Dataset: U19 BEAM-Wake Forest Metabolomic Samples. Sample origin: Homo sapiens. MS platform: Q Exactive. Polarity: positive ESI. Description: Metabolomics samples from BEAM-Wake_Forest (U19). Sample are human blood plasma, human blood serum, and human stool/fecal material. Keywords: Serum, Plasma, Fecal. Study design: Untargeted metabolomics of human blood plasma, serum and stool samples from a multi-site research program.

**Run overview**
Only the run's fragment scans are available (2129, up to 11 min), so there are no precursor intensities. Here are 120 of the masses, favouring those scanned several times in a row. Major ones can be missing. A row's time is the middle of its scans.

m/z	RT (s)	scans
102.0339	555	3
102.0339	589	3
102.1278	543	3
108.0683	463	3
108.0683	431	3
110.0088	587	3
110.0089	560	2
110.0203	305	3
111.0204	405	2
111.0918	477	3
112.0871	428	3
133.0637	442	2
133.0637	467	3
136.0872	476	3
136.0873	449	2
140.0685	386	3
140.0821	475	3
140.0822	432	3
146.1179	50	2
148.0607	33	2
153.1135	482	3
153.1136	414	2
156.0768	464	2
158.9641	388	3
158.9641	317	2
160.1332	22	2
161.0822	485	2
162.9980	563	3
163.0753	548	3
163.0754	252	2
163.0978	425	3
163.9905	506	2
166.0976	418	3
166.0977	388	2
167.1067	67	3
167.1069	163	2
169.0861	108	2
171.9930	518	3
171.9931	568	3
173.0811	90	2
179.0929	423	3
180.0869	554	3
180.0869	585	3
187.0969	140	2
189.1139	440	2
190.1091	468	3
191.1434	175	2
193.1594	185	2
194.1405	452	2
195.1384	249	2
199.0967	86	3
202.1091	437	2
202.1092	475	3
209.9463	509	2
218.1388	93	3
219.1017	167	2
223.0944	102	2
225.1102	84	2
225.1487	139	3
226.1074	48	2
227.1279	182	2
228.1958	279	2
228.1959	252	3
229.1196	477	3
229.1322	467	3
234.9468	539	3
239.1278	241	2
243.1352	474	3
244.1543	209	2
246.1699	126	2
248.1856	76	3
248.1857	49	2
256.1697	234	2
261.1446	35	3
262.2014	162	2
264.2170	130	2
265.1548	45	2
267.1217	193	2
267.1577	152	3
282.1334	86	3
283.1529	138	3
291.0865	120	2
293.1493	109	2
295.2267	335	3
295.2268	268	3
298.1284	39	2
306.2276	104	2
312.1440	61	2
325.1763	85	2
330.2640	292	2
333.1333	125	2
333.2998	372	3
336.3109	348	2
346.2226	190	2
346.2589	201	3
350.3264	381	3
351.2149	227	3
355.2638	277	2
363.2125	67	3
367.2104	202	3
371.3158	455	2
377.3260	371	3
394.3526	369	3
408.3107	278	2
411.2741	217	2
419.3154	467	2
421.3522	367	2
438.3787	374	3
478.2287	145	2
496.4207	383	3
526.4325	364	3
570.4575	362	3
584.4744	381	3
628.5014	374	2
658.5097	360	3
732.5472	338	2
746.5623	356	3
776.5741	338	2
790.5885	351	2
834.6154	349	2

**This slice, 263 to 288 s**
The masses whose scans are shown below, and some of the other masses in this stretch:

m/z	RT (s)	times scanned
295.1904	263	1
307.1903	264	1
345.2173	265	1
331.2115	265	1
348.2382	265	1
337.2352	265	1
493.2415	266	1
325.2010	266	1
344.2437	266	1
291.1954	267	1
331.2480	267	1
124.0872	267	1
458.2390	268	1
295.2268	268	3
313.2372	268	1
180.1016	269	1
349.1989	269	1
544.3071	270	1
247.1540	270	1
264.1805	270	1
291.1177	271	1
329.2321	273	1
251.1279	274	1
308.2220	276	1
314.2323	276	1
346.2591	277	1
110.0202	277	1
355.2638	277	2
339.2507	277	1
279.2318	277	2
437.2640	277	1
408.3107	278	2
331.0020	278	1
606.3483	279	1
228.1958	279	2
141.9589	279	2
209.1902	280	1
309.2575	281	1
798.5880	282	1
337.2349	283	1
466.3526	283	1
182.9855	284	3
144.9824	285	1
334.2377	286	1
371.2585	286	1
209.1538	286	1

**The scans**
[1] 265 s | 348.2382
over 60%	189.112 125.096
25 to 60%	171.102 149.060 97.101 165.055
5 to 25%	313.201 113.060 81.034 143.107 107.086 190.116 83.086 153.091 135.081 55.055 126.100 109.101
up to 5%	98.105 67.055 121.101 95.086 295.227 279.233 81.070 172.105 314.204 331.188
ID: Assigned ions: 189.112 C9H17O4+, 125.096 C8H13O+. Ion C17H34NO6+, likely [M+NH4]+ of C17H30O6; structure open. Estimated probability 0.96. Likely class: Fatty Acyls.

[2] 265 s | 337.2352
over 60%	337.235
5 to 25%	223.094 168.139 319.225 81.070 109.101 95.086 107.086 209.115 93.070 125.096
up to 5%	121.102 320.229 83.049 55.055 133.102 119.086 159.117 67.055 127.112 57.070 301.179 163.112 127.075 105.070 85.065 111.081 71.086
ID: Mass differences fit H2O to 319.225. Ion C18H34NaO4+, likely [M+Na]+ of C18H34O4; structure open. This ion alone may not settle the call. Estimated probability 0.83.

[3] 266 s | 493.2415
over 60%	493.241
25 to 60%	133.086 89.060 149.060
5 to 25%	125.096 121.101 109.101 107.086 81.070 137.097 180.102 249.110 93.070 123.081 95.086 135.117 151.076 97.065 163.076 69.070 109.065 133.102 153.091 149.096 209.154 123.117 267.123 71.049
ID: Small ions: 133.086 C6H13O3+, 125.096 C8H13O+, 121.101 C9H13+, 109.101 C8H13+, 89.060 C4H9O2+. Often a marker: 133.086 (polyethylene glycol unit), 89.060 (polyethylene glycol unit); isomers are possible. No confident formula. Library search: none.

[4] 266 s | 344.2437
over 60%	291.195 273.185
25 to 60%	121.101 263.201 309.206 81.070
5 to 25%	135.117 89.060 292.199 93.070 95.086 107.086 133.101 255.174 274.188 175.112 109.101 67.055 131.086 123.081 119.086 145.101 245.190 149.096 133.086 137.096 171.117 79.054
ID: Assigned product ions: 291.195 C18H27O3+, 273.185 C18H25O2+. Ion C18H34NO5+, likely [M+NH4]+ of C18H30O5; structure open. Estimated probability 0.98.

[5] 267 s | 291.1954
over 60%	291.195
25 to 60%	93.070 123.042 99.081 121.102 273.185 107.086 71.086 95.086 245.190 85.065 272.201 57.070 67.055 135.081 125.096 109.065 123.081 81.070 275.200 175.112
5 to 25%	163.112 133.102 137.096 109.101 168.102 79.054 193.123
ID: Appears at about the same time as scan 4, and the two masses fit one molecule, C18H30O5, as [M+NH4]+ there and [M+H-2H2O]+ here. That would make the ion C18H27O3+.

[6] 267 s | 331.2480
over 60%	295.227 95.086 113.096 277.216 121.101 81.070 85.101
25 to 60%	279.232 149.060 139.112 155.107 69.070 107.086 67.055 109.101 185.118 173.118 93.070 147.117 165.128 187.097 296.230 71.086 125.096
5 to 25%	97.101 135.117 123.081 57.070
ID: Fragment formulas: 295.227 C18H31O3+, 277.216 C18H29O2+, 121.101 C9H13+, 113.096 C7H13O+, 95.086 C7H11+, 81.070 C6H9+. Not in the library, but it fragments like FA 18:1;O2 offset by +15.9949 = +O. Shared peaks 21, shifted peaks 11. So [M+H]+ of C18H34O5. The scaffold is a hypothesis.

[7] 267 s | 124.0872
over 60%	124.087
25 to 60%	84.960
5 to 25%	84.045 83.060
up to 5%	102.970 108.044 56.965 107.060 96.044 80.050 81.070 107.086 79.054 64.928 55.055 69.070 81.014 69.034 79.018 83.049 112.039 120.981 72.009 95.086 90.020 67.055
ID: Best ion formula, uncertain: C6H10N3+. This spectrum alone may not be enough to confirm it.

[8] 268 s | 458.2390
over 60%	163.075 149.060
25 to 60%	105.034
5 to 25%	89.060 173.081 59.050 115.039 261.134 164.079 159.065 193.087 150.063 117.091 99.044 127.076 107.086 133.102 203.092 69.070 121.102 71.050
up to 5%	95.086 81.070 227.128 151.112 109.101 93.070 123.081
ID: Fragment formulas: 173.081 C8H13O4+, 163.075 C10H11O2+, 149.060 C9H9O2+, 105.034 C7H5O+, 89.060 C4H9O2+, 59.050 C3H7O+. Ion C22H36NO9+, likely [M+NH4]+ of C22H32O9; structure open. Estimated probability 0.94. Likely class: Benzene and substituted derivatives.

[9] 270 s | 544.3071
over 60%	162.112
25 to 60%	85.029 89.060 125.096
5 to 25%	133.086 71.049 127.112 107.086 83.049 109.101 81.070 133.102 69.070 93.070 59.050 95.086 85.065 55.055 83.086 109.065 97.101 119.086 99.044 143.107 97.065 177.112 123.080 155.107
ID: Small ions: 162.112 C7H16NO3+, 133.086 C6H13O3+, 125.096 C8H13O+, 89.060 C4H9O2+, 85.029 C4H5O2+. Often a marker: 133.086 (polyethylene glycol unit), 89.060 (polyethylene glycol unit); isomers are possible. No confident formula. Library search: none.

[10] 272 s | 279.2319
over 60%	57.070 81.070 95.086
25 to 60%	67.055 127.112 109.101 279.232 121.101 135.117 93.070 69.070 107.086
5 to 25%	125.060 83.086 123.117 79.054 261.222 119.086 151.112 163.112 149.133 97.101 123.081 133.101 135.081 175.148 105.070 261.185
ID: Assigned ions: 95.086 C7H11+, 81.070 C6H9+, 67.055 C5H7+, 57.070 C4H9+. Ion formula C18H31O2+; adduct and structure open. Estimated probability 1.00. Likely class: Fatty Acyls.

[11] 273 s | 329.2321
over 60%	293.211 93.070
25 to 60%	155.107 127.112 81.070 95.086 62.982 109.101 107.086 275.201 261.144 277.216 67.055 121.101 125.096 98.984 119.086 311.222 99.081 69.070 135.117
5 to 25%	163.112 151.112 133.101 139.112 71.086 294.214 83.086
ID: Fragments: 293.211 C18H29O3+, 93.070 C7H9+. Ion C18H33O5+, likely [M+H]+ of C18H32O5; structure open. Estimated probability 0.87.

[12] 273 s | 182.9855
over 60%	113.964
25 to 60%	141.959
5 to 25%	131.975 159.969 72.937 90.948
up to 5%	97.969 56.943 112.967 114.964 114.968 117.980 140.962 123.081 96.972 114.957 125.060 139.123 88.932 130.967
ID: Reads as inorganic or metal-containing ion. Estimated probability 0.80.

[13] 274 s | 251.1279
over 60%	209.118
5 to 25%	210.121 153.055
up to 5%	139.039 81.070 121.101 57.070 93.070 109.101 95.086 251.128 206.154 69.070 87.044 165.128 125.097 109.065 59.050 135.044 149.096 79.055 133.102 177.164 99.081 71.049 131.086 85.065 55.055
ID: Assigned ions: 209.118 C12H17O3+, 153.055 C8H9O3+, 139.039 C7H7O3+, 81.070 C6H9+. Ion formula C14H19O4+; adduct and structure open. Estimated probability 1.00.
Structure candidates, most likely first: CCCCCc1oc(CCC(=O)O)c(C(=O)O)c1C as [M+H-H2O]+, p=12%; (7-methoxy-2,2-dimethyl-3,4-dihydrochromen-6-yl) acetate, COc1cc2c(cc1OC(C)=O)CCC(C)(C)O2 as [M+H]+, p=10%; something else, p=78%

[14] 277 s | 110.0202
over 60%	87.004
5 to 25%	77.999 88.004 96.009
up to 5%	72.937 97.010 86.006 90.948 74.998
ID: Reads as inorganic or metal-containing ion. A better scan would help confirm this. Estimated probability 0.89.

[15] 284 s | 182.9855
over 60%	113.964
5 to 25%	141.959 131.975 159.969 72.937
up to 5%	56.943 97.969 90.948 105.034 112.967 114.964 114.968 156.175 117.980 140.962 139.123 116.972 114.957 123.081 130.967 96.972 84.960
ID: Reads as inorganic or metal-containing ion. Estimated probability 0.80.

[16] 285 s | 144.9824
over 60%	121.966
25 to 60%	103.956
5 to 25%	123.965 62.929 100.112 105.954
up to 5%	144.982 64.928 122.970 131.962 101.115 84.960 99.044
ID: Reads as inorganic or metal-containing ion. Estimated probability 0.80.

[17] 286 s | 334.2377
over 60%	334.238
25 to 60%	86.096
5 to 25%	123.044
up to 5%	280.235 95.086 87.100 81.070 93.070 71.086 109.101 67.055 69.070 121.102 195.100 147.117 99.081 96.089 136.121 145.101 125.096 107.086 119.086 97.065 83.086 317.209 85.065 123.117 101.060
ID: Assigned ions: 123.044 C7H7O2+, 86.096 C5H12N+. Ion C20H32NO3+, likely [M+H]+ of C20H31NO3; structure open. Estimated probability 0.87. Likely class: Piperidines.
Structure candidates for C20H31NO3 [M+H]+, most likely first: O=C(CCCCCCCCc1ccc(O)c(O)c1)N1CCCCC1 (in silico), p=22%; something else, p=78%

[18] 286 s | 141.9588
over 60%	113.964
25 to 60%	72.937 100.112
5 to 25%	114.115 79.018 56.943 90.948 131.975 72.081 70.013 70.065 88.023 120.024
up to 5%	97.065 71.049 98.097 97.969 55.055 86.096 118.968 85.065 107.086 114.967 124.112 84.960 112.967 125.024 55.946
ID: Reads as iron adduct ion (FeC3H4NO2+). Estimated probability 0.97.

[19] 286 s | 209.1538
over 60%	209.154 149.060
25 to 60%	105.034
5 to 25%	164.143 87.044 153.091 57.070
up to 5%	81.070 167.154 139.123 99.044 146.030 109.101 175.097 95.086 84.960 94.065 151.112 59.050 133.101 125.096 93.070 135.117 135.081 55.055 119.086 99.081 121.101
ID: Mass differences fit C4H8 to 153.091. Peaks explained: 153.091 C9H13O2+, 105.034 C7H5O+, 99.044 C5H7O2+, 87.044 C4H7O2+, 81.070 C6H9+, 57.070 C4H9+. Best ion formula, uncertain: C13H21O2+.

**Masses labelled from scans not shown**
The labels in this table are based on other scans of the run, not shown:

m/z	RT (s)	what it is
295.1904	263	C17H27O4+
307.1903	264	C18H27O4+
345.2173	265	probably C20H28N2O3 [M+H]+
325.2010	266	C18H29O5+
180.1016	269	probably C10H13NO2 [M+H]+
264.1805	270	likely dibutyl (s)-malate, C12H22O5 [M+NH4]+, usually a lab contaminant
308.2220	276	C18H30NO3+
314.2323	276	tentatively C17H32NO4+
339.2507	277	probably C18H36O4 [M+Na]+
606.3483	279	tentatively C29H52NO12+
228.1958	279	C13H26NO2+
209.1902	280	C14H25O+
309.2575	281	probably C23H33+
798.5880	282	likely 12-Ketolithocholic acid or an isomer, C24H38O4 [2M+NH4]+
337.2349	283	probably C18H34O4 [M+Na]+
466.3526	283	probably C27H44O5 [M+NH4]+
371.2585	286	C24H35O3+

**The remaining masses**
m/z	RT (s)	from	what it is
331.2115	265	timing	probably [M+H]+ of the molecule that gives 348.2382 (C17H30O6)
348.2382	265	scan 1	probably C17H30O6 [M+NH4]+
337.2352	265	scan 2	probably C18H34O4 [M+Na]+
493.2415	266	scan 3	unassigned
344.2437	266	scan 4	probably C18H30O5 [M+NH4]+
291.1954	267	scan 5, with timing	probably [M+H-2H2O]+ of the molecule that gives 344.2437 (C18H30O5)
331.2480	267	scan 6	probably C18H34O5 [M+H]+
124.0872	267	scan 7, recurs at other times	tentatively C6H10N3+ (perhaps background, or a peak's tail)
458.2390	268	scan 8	probably C22H32O9 [M+NH4]+
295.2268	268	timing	probably [M+H-2H2O]+ of the molecule that gives 331.2480 (C18H34O5)
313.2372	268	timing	probably [M+H-H2O]+ of the molecule that gives 331.2480 (C18H34O5)
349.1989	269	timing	probably [M+Na]+ of the molecule that gives 344.2437 (C18H30O5)
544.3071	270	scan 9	unassigned
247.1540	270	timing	probably [M+H]+ of the molecule that gives 264.1805 (likely dibutyl (s)-malate), usually a lab contaminant
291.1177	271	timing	probably [M+2Na-H]+ of the molecule that gives 264.1805 (likely dibutyl (s)-malate), usually a lab contaminant
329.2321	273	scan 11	probably C18H32O5 [M+H]+
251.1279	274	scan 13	C14H19O4+
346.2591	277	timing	probably [M+NH4]+ of the molecule that gives 329.2321 (C18H32O5)
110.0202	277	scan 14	probably an inorganic or metal-containing ion
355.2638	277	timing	probably [M+H-2H2O]+ of the molecule that gives 798.5880 (likely 12-Ketolithocholic acid or an isomer)
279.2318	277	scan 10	C18H31O2+
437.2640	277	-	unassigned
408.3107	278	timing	probably [M+NH4]+ of the molecule that gives 798.5880 (likely 12-Ketolithocholic acid or an isomer)
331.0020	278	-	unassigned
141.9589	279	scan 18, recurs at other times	probably an iron adduct ion (perhaps background, or a peak's tail)
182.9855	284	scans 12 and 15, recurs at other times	probably an inorganic or metal-containing ion (perhaps background, or a peak's tail)
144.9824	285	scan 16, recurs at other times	probably an inorganic or metal-containing ion (perhaps background, or a peak's tail)
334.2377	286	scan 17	probably C20H31NO3 [M+H]+
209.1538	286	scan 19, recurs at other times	tentatively C13H21O2+ (perhaps background, or a peak's tail)

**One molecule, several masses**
- At 265 s, 2 masses probably come from one molecule, C17H30O6: 348.2382 [M+NH4]+ and 331.2115 [M+H]+.
- At 266 s, 3 masses probably come from one molecule, C18H30O5: 344.2437 [M+NH4]+, 349.1989 [M+Na]+ and 291.1954 [M+H-2H2O]+.
- At 267 s, 3 masses probably come from one molecule, C18H34O5: 331.2480 [M+H]+, 313.2372 [M+H-H2O]+ and 295.2268 [M+H-2H2O]+.
- At 270 s, 3 masses probably come from one molecule, likely dibutyl (s)-malate (C12H22O5), usually a lab contaminant: 264.1805 [M+NH4]+, 247.1540 [M+H]+ and 291.1177 [M+2Na-H]+.
- At 273 s, 2 masses probably come from one molecule, C18H32O5: 329.2321 [M+H]+ and 346.2591 [M+NH4]+.
- At 282 s, 3 masses probably come from one molecule, likely 12-Ketolithocholic acid or an isomer (C24H38O4): 798.5880 [2M+NH4]+, 408.3107 [M+NH4]+ and 355.2638 [M+H-2H2O]+.